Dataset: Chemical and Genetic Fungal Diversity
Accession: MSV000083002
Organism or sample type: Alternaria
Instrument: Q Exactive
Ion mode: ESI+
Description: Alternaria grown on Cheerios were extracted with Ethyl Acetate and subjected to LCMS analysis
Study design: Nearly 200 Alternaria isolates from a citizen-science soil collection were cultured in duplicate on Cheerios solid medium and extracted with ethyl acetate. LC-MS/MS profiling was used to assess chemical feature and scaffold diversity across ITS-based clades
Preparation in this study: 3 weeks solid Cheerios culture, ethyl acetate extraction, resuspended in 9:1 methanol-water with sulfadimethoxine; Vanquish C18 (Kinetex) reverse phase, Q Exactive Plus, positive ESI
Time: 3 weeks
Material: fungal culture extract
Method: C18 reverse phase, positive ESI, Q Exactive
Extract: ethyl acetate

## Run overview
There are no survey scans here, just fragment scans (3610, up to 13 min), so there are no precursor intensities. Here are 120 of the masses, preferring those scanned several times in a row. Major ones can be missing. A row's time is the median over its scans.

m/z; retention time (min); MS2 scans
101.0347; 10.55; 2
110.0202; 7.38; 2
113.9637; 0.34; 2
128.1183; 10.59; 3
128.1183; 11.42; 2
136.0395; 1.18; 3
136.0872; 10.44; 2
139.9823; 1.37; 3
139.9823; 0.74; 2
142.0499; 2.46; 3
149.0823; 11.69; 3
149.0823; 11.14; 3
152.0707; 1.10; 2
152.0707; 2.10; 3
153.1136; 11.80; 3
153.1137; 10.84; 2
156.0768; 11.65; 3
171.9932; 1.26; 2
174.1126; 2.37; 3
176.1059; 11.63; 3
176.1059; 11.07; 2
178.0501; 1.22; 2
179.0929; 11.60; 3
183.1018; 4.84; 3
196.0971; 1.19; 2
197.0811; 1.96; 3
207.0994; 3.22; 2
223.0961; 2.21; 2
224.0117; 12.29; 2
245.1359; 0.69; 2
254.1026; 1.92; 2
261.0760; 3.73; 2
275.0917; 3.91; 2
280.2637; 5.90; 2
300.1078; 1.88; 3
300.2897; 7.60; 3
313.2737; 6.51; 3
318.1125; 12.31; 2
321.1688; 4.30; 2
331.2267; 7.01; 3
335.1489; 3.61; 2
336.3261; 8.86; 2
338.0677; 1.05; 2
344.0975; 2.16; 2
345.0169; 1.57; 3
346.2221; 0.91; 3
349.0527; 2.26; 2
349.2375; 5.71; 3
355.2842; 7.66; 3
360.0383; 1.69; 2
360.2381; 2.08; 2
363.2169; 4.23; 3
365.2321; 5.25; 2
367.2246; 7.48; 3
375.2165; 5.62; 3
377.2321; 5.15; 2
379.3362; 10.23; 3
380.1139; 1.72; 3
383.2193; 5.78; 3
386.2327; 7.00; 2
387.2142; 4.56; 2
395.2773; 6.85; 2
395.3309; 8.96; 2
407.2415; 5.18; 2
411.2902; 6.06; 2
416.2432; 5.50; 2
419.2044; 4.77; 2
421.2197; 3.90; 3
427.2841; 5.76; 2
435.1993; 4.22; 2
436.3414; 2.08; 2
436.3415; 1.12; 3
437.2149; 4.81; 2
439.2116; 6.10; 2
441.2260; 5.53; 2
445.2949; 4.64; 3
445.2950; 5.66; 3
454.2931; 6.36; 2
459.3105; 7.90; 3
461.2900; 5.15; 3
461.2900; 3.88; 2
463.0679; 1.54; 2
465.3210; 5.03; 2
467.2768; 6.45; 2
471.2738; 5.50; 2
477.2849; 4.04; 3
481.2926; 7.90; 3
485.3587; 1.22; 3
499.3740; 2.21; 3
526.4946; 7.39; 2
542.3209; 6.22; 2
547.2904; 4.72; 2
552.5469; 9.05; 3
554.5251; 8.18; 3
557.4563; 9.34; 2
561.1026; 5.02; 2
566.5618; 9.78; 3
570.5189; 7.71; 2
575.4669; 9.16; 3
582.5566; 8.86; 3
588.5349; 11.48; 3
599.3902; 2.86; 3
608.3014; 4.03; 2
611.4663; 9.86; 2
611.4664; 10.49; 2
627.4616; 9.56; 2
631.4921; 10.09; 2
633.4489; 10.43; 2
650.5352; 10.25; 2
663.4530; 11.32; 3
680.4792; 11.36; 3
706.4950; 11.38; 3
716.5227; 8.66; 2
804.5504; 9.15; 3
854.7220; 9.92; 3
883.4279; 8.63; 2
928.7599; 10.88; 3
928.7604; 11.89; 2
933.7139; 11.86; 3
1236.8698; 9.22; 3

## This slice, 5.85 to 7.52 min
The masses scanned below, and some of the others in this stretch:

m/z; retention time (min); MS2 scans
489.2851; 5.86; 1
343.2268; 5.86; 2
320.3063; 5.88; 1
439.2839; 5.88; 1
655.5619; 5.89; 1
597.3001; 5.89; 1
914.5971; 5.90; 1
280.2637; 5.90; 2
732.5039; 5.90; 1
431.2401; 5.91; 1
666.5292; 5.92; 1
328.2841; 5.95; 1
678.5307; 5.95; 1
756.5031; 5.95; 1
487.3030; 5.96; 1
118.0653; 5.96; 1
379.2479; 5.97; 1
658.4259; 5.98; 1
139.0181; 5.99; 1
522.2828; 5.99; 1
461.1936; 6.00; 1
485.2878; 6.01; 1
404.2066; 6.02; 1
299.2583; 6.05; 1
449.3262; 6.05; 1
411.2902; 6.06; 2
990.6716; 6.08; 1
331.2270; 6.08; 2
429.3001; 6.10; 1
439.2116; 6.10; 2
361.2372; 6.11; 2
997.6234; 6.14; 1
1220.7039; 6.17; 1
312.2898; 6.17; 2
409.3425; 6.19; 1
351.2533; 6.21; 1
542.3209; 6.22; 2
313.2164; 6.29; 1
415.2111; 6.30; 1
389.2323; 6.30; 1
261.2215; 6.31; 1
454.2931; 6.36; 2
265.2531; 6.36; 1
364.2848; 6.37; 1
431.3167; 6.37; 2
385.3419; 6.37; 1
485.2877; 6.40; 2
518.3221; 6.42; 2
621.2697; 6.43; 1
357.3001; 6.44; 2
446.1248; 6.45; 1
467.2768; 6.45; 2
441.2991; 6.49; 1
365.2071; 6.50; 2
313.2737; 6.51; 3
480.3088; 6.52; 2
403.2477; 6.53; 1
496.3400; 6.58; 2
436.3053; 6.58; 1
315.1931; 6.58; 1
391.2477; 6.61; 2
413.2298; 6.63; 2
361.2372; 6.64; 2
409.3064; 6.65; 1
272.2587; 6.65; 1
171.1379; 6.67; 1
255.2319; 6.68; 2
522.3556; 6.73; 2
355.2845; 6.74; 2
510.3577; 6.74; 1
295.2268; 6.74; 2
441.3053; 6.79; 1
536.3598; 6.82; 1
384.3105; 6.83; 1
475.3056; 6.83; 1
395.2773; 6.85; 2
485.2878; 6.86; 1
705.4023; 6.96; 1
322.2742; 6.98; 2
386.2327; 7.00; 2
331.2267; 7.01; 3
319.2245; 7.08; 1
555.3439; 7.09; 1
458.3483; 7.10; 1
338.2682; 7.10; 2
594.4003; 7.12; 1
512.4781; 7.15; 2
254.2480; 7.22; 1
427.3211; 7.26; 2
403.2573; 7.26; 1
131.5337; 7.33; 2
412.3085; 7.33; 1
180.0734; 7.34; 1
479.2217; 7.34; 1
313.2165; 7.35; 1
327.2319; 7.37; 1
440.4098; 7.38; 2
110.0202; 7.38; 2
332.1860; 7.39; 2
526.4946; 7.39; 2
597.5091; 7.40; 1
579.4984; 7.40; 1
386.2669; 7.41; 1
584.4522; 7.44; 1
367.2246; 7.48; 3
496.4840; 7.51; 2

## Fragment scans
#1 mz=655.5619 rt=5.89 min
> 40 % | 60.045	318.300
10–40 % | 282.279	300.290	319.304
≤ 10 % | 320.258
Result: Ion formula probably C38H75N2O6+.
Peak assignments:
  320.258: C20H34NO2+
  318.300: C18H40NO3+
  300.290: C18H38NO2+
  282.279: C18H36NO+
  60.045: C2H6NO+

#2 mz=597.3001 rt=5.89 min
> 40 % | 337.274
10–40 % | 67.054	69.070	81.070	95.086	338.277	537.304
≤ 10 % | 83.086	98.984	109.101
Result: By mass alone: 109.101 C8H13+, 95.086 C7H11+, 83.086 C6H11+, 81.070 C6H9+, 69.070 C5H9+, 67.054 C5H7+. No formula scored well. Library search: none.

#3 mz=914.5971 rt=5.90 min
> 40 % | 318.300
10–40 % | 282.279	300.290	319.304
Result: Ion formula probably C52H84NO12+. Another ion of the same compound would help confirm this.
Peak assignments:
  318.300: C18H40NO3+
  300.290: C18H38NO2+
  282.279: C18H36NO+

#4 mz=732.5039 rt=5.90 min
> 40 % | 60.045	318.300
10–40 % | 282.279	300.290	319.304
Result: Formula candidates: C42H70NO9+ 0.68. Top candidate: [M+H]+ of C42H69NO9. Assuming C42H70NO9+: fragment formulas: 318.300 C18H40NO3+, 300.290 C18H38NO2+, 282.279 C18H36NO+, 60.045 C2H6NO+. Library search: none.

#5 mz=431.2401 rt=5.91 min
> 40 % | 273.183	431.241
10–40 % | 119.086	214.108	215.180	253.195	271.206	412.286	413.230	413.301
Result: Ion formula probably C23H36NaO6+. Another ion of the same compound would help confirm this.
Peak assignments:
  431.241: precursor
  413.230: C23H34NaO5+
  273.183: C16H26NaO2+
  271.206: C19H27O+
  253.195: C19H25+
  215.180: C16H23+
  119.086: C9H11+

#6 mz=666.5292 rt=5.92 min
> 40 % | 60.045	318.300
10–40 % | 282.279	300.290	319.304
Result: By mass alone: 60.045 C2H6NO+. Formula candidates: C39H72NO7+ 0.36. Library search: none.

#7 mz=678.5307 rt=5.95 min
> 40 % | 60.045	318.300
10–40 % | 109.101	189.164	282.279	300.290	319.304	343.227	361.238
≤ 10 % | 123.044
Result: C40H72NO7+ fits the precursor's mass; [M+H]+ of C40H71NO7. Structure not assigned.
Peak assignments:
  361.238: C22H33O4+
  343.227: C22H31O3+
  318.300: C18H40NO3+
  300.290: C18H38NO2+
  282.279: C18H36NO+
  189.164: C14H21+
  123.044: C7H7O2+
  109.101: C8H13+
  60.045: C2H6NO+

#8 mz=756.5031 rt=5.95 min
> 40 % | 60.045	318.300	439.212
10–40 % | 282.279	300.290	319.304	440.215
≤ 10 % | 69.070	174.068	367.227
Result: By mass alone: 69.070 C5H9+, 60.045 C2H6NO+. No formula scored well. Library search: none.

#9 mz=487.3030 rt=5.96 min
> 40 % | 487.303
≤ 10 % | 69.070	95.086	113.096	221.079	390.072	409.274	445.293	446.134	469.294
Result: Ion C27H44NaO6+, likely [M+Na]+ of C27H44O6; structure open. This scan alone may not settle the call.
Structure candidates for C27H44O6 [M+Na]+, most likely first:
  Ecdysone, CC(C(O)CCC(C)(C)O)C1CCC2(O)C3=CC(=O)C4CC(O)C(O)CC4(C)C3CCC12C (13%)
  CC(C)(O)CCC(O)C(C)(O)C1CCC2C3=CC(=O)C4CC(O)C(O)CC4(C)C3CCC21C (7%)
  not listed (80%)
Peak assignments:
  487.303: precursor
  445.293: C25H42NaO5+
  409.274: C27H37O3+
  221.079: C10H14NaO4+
  113.096: C7H13O+
  95.086: C7H11+
  69.070: C5H9+

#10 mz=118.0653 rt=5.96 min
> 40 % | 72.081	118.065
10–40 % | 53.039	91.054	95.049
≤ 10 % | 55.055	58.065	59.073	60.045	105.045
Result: Ion formula probably C8H8N+.

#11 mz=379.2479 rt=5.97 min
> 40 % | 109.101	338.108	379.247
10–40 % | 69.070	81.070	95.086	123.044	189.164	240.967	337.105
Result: Ion C22H35O5+, likely [M+H]+ of C22H34O5; structure open. Likely class: Prenol lipids.
Peak assignments:
  379.247: precursor
  189.164: C14H21+
  123.044: C7H7O2+
  109.101: C8H13+
  95.086: C7H11+
  81.070: C6H9+
  69.070: C5H9+

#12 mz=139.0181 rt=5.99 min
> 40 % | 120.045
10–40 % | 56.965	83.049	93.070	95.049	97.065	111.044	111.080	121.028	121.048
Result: No formula scored well. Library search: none.

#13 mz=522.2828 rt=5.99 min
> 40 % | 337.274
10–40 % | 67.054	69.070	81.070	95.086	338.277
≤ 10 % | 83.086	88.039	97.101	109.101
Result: Composition C24H45NO9P+; not identified further.
Peak assignments:
  337.274: C21H37O3+
  109.101: C8H13+
  97.101: C7H13+
  95.086: C7H11+
  88.039: C3H6NO2+
  83.086: C6H11+
  81.070: C6H9+
  69.070: C5H9+
  67.054: C5H7+

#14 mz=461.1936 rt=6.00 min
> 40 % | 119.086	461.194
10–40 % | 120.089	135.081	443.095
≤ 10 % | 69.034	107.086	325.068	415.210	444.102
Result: Ion C26H30NaO6+, likely [M+Na]+ of C26H30O6; structure open. This scan alone may not settle the call.
Peak assignments:
  461.194: precursor
  325.068: C16H14NaO6+
  135.081: C9H11O+
  119.086: C9H11+
  107.086: C8H11+
  69.034: C4H5O+

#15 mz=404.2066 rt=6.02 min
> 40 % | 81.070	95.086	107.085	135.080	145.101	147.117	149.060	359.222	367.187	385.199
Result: Composition C22H30NO6+; not identified further.
Peak assignments:
  149.060: C9H9O2+
  147.117: C11H15+
  145.101: C11H13+
  135.080: C9H11O+
  107.085: C8H11+
  95.086: C7H11+
  81.070: C6H9+

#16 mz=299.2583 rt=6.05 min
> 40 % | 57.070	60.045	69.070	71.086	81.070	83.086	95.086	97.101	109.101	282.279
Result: Ion C18H35O3+, likely [M+H]+ of C18H34O3; structure open. Likely class: Fatty Acyls.
Structure candidates for C18H34O3 [M+H]+, most likely first:
  9-Oxooctadecanoic acid, CCCCCCCCCC(=O)CCCCCCCC(=O)O (46%)
  10-Oxooctadecanoic acid, CCCCCCCCC(=O)CCCCCCCCC(=O)O (5%)
  FA 18:1+1O, CCCCCCCCC1OC1CCCCCCCC(=O)O (4%)
  not listed (45%)
Peak assignments:
  109.101: C8H13+
  97.101: C7H13+
  95.086: C7H11+
  83.086: C6H11+
  81.070: C6H9+
  71.086: C5H11+
  69.070: C5H9+
  57.070: C4H9+

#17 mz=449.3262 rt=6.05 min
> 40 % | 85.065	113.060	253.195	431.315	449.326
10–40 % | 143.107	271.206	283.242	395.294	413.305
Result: Ion formula probably C27H45O5+.
Peak assignments:
  449.326: precursor
  431.315: C27H43O4+
  413.305: C27H41O3+
  395.294: C27H39O2+
  283.242: C21H31+
  271.206: C19H27O+
  143.107: C8H15O2+
  113.060: C6H9O2+
  85.065: C5H9O+

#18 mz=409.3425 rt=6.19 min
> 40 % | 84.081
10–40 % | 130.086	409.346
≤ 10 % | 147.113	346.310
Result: Ion C24H45N2O3+, likely [M+H]+ of C24H44N2O3; structure open.
Peak assignments:
  409.346: precursor
  346.310: C23H40NO+
  147.113: C6H15N2O2+
  130.086: C6H12NO2+
  84.081: C5H10N+

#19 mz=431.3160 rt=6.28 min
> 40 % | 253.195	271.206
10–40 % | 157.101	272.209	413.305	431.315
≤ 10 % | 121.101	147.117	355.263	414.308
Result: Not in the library, but it fragments like diosgenin (CC1CCC2(OC1)OC1CC3C4CC=C5CC(O)CCC5(C)C4CCC3(C)C1C2C) offset by +15.9949 = +O. Formula C27H42O4, [M+H]+. The scaffold is a hypothesis.
Peak assignments:
  431.315: precursor
  271.206: C19H27O+
  253.195: C19H25+
  157.101: C12H13+
  147.117: C11H15+

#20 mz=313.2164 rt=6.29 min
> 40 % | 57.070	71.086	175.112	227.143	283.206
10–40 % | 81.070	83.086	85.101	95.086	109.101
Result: Composition C21H29O2+; not identified further.
Peak assignments:
  283.206: C20H27O+
  227.143: C16H19O+
  175.112: C12H15O+
  109.101: C8H13+
  95.086: C7H11+
  85.101: C6H13+
  83.086: C6H11+
  81.070: C6H9+
  71.086: C5H11+
  57.070: C4H9+

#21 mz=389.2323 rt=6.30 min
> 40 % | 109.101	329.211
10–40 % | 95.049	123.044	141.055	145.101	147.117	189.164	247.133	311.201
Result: Composition C23H33O5+; not identified further.
Peak assignments:
  329.211: C21H29O3+
  311.201: C21H27O2+
  247.133: C15H19O3+
  189.164: C14H21+
  147.117: C11H15+
  145.101: C11H13+
  141.055: C7H9O3+
  123.044: C7H7O2+
  109.101: C8H13+
  95.049: C6H7O+

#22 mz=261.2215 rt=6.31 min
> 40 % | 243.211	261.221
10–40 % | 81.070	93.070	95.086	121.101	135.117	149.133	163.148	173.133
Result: Composition C18H29O+; not identified further.
Peak assignments:
  261.221: precursor
  243.211: C18H27+
  173.133: C13H17+
  163.148: C12H19+
  149.133: C11H17+
  135.117: C10H15+
  95.086: C7H11+
  93.070: C7H9+
  81.070: C6H9+

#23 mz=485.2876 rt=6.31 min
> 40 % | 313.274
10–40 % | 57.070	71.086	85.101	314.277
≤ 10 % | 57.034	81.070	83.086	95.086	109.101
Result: [M+H]+ of C22H45O9P. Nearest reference: LPG 16:0; the fit is partial. The spectrum gives chain length, not branching or attachment site.
Peak assignments:
  313.274: C19H37O3+
  109.101: C8H13+

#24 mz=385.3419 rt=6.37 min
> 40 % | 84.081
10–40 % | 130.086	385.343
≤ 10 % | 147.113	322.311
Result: Level 3: C22H44N2O3 | [M+H]+ | Lys-C16:0 or isomer | CCCCCCCCCCCCCCCC(=O)NC(CCCCN)C(=O)O Chain, branch and double-bond positions are not determined.
Peak assignments:
  385.343: precursor
  147.113: C6H15N2O2+
  130.086: C6H12NO2+
  84.081: C5H10N+

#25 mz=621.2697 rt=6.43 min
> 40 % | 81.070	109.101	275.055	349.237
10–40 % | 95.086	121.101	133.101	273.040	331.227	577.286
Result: Best formula C35H40O10 as [M+H]+; not identified further.
Peak assignments:
  349.237: C21H33O4+
  331.227: C21H31O3+
  275.055: C14H11O6+
  273.040: C14H9O6+
  133.101: C10H13+
  109.101: C8H13+
  95.086: C7H11+
  81.070: C6H9+

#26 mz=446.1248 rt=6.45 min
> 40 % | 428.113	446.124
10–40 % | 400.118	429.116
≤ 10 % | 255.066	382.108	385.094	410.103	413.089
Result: Ion C25H20NO7+, likely [M+H]+ of C25H19NO7; structure open.
Peak assignments:
  446.124: precursor
  428.113: C25H18NO6+
  410.103: C25H16NO5+
  400.118: C24H18NO5+
  382.108: C24H16NO4+
  255.066: C15H11O4+

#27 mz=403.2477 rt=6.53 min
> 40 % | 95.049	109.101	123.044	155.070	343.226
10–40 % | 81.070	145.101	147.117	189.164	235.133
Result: Ion C24H35O5+, likely [M+H]+ of C24H34O5; structure open.
Peak assignments:
  343.226: C22H31O3+
  235.133: C14H19O3+
  189.164: C14H21+
  155.070: C8H11O3+
  147.117: C11H15+
  145.101: C11H13+
  123.044: C7H7O2+
  109.101: C8H13+
  95.049: C6H7O+
  81.070: C6H9+

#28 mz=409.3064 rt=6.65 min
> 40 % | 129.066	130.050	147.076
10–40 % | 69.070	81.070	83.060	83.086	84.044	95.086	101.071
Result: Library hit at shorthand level: FA 18:2 amide of glutamine | C23H40N2O4 | [M+H]+. Double-bond position and branching are not determined.
Peak assignments:
  147.076: C5H11N2O3+
  130.050: C5H8NO3+
  129.066: C5H9N2O2+
  101.071: C4H9N2O+
  95.086: C7H11+
  84.044: C4H6NO+
  83.086: C6H11+
  83.060: C4H7N2+
  81.070: C6H9+
  69.070: C5H9+

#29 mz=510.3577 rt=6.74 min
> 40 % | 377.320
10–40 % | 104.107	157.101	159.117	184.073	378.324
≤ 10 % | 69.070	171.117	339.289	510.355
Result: Ion C32H48NO4+, likely [M+H]+ of C32H47NO4; structure open.
Peak assignments:
  510.355: precursor
  377.320: C28H41+
  339.289: C21H39O3+
  171.117: C13H15+
  159.117: C12H15+
  157.101: C12H13+
  104.107: C5H14NO+
  69.070: C5H9+

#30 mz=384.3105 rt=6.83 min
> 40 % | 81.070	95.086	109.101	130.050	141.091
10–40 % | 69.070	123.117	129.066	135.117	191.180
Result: Composition C22H42NO4+; not identified further.
Peak assignments:
  191.180: C14H23+
  141.091: C8H13O2+
  135.117: C10H15+
  123.117: C9H15+
  109.101: C8H13+
  95.086: C7H11+
  81.070: C6H9+
  69.070: C5H9+

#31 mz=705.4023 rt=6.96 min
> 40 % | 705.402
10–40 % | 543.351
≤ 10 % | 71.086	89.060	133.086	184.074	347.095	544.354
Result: Ion C33H62NaO14+, likely [M+Na]+ of C33H62O14; structure open.
Peak assignments:
  705.402: precursor
  543.351: C27H52NaO9+
  347.095: C12H20NaO10+
  133.086: C6H13O3+
  89.060: C4H9O2+
  71.086: C5H11+

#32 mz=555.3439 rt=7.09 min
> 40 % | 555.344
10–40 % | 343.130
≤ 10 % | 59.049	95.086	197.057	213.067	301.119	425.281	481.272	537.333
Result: Ion C27H52N2NaO6S+, likely [M+Na]+ of C27H52N2O6S; structure open. Likely class: Fatty Acyls.
Structure candidates for C27H52N2O6S [M+Na]+, most likely first:
  CCCCCCCCCCCCCC(O)CC(=O)SCCNC(=O)CCNC(=O)C(O)C(C)(C)CO (in silico) (9%)
  CC(C)CCCCCCCCCCC(O)CC(=O)SCCNC(=O)CCNC(=O)C(O)C(C)(C)CO (in silico) (3%)
  not listed (88%)
Peak assignments:
  555.344: precursor
  537.333: C27H50N2NaO5S+
  481.272: C23H42N2NaO5S+
  425.281: C21H42N2NaO3S+
  343.130: C13H24N2NaO5S+
  95.086: C7H11+
  59.049: C3H7O+

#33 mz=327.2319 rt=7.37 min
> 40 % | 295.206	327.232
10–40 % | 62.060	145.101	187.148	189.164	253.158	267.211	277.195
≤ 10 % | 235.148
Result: Composition C22H31O2+; not identified further.
Peak assignments:
  327.232: precursor
  295.206: C21H27O+
  277.195: C21H25+
  267.211: C20H27+
  253.158: C18H21O+
  189.164: C14H21+
  187.148: C14H19+
  145.101: C11H13+

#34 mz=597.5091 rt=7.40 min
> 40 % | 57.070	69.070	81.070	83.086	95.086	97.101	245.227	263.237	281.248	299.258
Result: Composition C36H69O6+; not identified further. Likely class: Fatty Acyls.
Peak assignments:
  299.258: C18H35O3+
  281.248: C18H33O2+
  263.237: C18H31O+
  245.227: C18H29+
  97.101: C7H13+
  95.086: C7H11+
  83.086: C6H11+
  81.070: C6H9+
  69.070: C5H9+
  57.070: C4H9+

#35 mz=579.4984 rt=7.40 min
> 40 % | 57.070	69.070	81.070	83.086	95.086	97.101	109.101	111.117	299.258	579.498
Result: Composition C36H67O5+; not identified further. Another ion of the same compound would help confirm this.
Peak assignments:
  579.498: precursor
  299.258: C18H35O3+
  111.117: C8H15+
  109.101: C8H13+
  97.101: C7H13+
  95.086: C7H11+
  83.086: C6H11+
  81.070: C6H9+
  69.070: C5H9+
  57.070: C4H9+

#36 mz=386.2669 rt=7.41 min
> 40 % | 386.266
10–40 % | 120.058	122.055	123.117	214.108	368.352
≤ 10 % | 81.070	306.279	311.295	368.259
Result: Composition C22H37NNaO3+; not identified further. Another ion of the same compound would help confirm this.
Peak assignments:
  386.266: precursor
  306.279: C20H36NO+
  123.117: C9H15+
  120.058: C8H8O+•
  81.070: C6H9+

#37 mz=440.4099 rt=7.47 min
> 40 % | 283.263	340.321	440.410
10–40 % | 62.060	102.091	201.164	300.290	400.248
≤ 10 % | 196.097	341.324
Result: Ion formula probably C27H54NO3+.
Structure candidates for C27H53NO3 [M+H]+, most likely first:
  CCCCCCCCCCCCCCCC(=O)OCCN1C(C)(C)CC(O)CC1(C)C (in silico) (14%)
  not listed (86%)
Peak assignments:
  440.410: precursor
  340.321: C21H42NO2+
  300.290: C18H38NO2+
  283.263: C18H35O2+
  201.164: C15H21+
  102.091: C5H12NO+
  62.060: C2H8NO+

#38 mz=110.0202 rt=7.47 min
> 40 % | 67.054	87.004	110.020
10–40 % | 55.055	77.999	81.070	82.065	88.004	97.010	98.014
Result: Likely inorganic or metal-containing ion. This scan alone may not settle the call.

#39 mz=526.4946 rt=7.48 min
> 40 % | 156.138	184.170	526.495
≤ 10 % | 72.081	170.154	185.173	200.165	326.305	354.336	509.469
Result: Ion formula probably C31H64N3O3+. This scan alone may not settle the call.
Peak assignments:
  526.495: precursor
  509.469: C31H61N2O3+
  354.336: C22H44NO2+
  326.305: C20H40NO2+
  200.165: C11H22NO2+
  184.170: C11H22NO+
  170.154: C10H20NO+
  156.138: C9H18NO+
  72.081: C4H10N+

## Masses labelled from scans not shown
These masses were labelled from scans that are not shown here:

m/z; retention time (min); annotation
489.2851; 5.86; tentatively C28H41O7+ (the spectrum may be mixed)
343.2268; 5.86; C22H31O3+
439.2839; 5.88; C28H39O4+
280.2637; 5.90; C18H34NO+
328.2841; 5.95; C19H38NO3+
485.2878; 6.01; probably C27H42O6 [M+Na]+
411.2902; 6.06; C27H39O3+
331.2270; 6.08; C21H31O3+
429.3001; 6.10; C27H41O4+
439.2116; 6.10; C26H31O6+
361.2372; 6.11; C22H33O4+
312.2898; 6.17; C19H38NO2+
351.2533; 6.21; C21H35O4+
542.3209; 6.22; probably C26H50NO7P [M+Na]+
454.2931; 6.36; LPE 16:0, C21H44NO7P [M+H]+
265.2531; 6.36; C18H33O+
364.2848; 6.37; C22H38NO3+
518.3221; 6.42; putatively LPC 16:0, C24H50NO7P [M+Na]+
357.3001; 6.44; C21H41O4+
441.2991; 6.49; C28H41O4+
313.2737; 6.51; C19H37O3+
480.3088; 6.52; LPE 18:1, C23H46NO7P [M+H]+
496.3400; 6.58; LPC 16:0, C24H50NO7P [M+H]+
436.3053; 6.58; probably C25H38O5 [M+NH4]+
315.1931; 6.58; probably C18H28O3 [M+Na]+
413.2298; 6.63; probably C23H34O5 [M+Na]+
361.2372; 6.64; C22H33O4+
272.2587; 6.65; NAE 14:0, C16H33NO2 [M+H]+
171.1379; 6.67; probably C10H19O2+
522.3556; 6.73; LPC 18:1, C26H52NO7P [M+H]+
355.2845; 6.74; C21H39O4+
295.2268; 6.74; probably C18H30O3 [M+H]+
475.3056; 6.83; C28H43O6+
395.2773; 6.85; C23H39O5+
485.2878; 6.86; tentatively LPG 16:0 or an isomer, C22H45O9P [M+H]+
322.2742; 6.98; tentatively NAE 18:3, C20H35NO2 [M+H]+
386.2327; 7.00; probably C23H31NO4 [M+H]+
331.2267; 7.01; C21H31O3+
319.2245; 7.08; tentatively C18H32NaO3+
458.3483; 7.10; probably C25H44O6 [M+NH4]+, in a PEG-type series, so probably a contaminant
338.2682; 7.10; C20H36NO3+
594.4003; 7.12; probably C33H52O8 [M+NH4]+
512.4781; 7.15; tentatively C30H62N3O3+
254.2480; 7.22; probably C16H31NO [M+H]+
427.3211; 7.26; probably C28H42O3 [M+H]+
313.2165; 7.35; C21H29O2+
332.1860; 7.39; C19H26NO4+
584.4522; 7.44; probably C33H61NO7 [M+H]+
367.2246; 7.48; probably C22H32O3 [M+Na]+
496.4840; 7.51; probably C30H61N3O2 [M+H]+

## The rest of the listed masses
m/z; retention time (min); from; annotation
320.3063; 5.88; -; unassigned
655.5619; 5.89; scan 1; tentatively C38H75N2O6+
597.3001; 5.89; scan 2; unassigned
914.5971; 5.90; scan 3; tentatively C52H84NO12+
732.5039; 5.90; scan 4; unassigned
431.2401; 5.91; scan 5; tentatively C23H36NaO6+
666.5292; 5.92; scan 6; unassigned
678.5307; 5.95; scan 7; probably C40H71NO7 [M+H]+
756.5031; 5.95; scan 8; unassigned
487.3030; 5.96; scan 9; probably C27H44O6 [M+Na]+
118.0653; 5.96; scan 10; tentatively C8H8N+
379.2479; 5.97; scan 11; probably C22H34O5 [M+H]+
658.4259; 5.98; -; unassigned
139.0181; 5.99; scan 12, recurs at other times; unassigned (perhaps background, or a peak's tail)
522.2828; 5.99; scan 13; C24H45NO9P+
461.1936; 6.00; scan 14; probably C26H30O6 [M+Na]+
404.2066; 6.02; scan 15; C22H30NO6+
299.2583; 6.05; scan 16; probably C18H34O3 [M+H]+
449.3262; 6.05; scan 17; tentatively C27H45O5+
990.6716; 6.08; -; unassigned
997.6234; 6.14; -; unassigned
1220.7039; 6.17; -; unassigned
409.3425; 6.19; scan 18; probably C24H44N2O3 [M+H]+
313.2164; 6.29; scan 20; C21H29O2+
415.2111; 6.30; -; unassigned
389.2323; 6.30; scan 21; C23H33O5+
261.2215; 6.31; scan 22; C18H29O+
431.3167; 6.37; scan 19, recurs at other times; probably C27H42O4 [M+H]+ (perhaps background, or a peak's tail)
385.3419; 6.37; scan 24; tentatively Lys-C16:0 or an isomer, C22H44N2O3 [M+H]+
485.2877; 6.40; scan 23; tentatively LPG 16:0 or an isomer, C22H45O9P [M+H]+
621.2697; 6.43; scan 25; probably C35H40O10 [M+H]+
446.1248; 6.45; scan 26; probably C25H19NO7 [M+H]+
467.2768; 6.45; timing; probably [M+H-H2O]+ of the molecule that gives 485.2877 (tentatively LPG 16:0 or an isomer)
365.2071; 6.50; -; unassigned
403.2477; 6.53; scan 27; probably C24H34O5 [M+H]+
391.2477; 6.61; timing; probably [M+H]+ of the molecule that gives 413.2298 (C23H34O5)
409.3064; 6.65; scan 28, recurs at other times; putatively FA 18:2 amide of glutamine, C23H40N2O4 [M+H]+ (perhaps background, or a peak's tail)
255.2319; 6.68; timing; probably [M+H-NH3]+ of the molecule that gives 272.2587 (NAE 14:0)
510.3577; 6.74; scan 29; probably C32H47NO4 [M+H]+
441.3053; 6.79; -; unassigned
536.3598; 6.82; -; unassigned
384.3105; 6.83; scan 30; C22H42NO4+
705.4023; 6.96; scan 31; probably C33H62O14 [M+Na]+
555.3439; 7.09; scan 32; probably C27H52N2O6S [M+Na]+
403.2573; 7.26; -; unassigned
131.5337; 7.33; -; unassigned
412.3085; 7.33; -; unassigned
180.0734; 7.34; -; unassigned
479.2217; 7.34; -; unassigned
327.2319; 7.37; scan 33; C22H31O2+
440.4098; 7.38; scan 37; tentatively C27H54NO3+
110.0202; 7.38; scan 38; probably an inorganic or metal-containing ion
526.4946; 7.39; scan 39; tentatively C31H64N3O3+
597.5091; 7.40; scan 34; C36H69O6+
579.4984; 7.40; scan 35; probably C36H67O5+
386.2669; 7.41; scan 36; probably C22H37NNaO3+

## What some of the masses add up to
- At 6.40 min, 2 masses probably come from one molecule, tentatively LPG 16:0 or an isomer (C22H45O9P): 485.2877 [M+H]+ and 467.2768 [M+H-H2O]+.
- At 6.63 min, 2 masses probably come from one molecule, C23H34O5: 413.2298 [M+Na]+ and 391.2477 [M+H]+.
- At 6.65 min, 2 masses probably come from one molecule, NAE 14:0 (C16H33NO2): 272.2587 [M+H]+ and 255.2319 [M+H-NH3]+.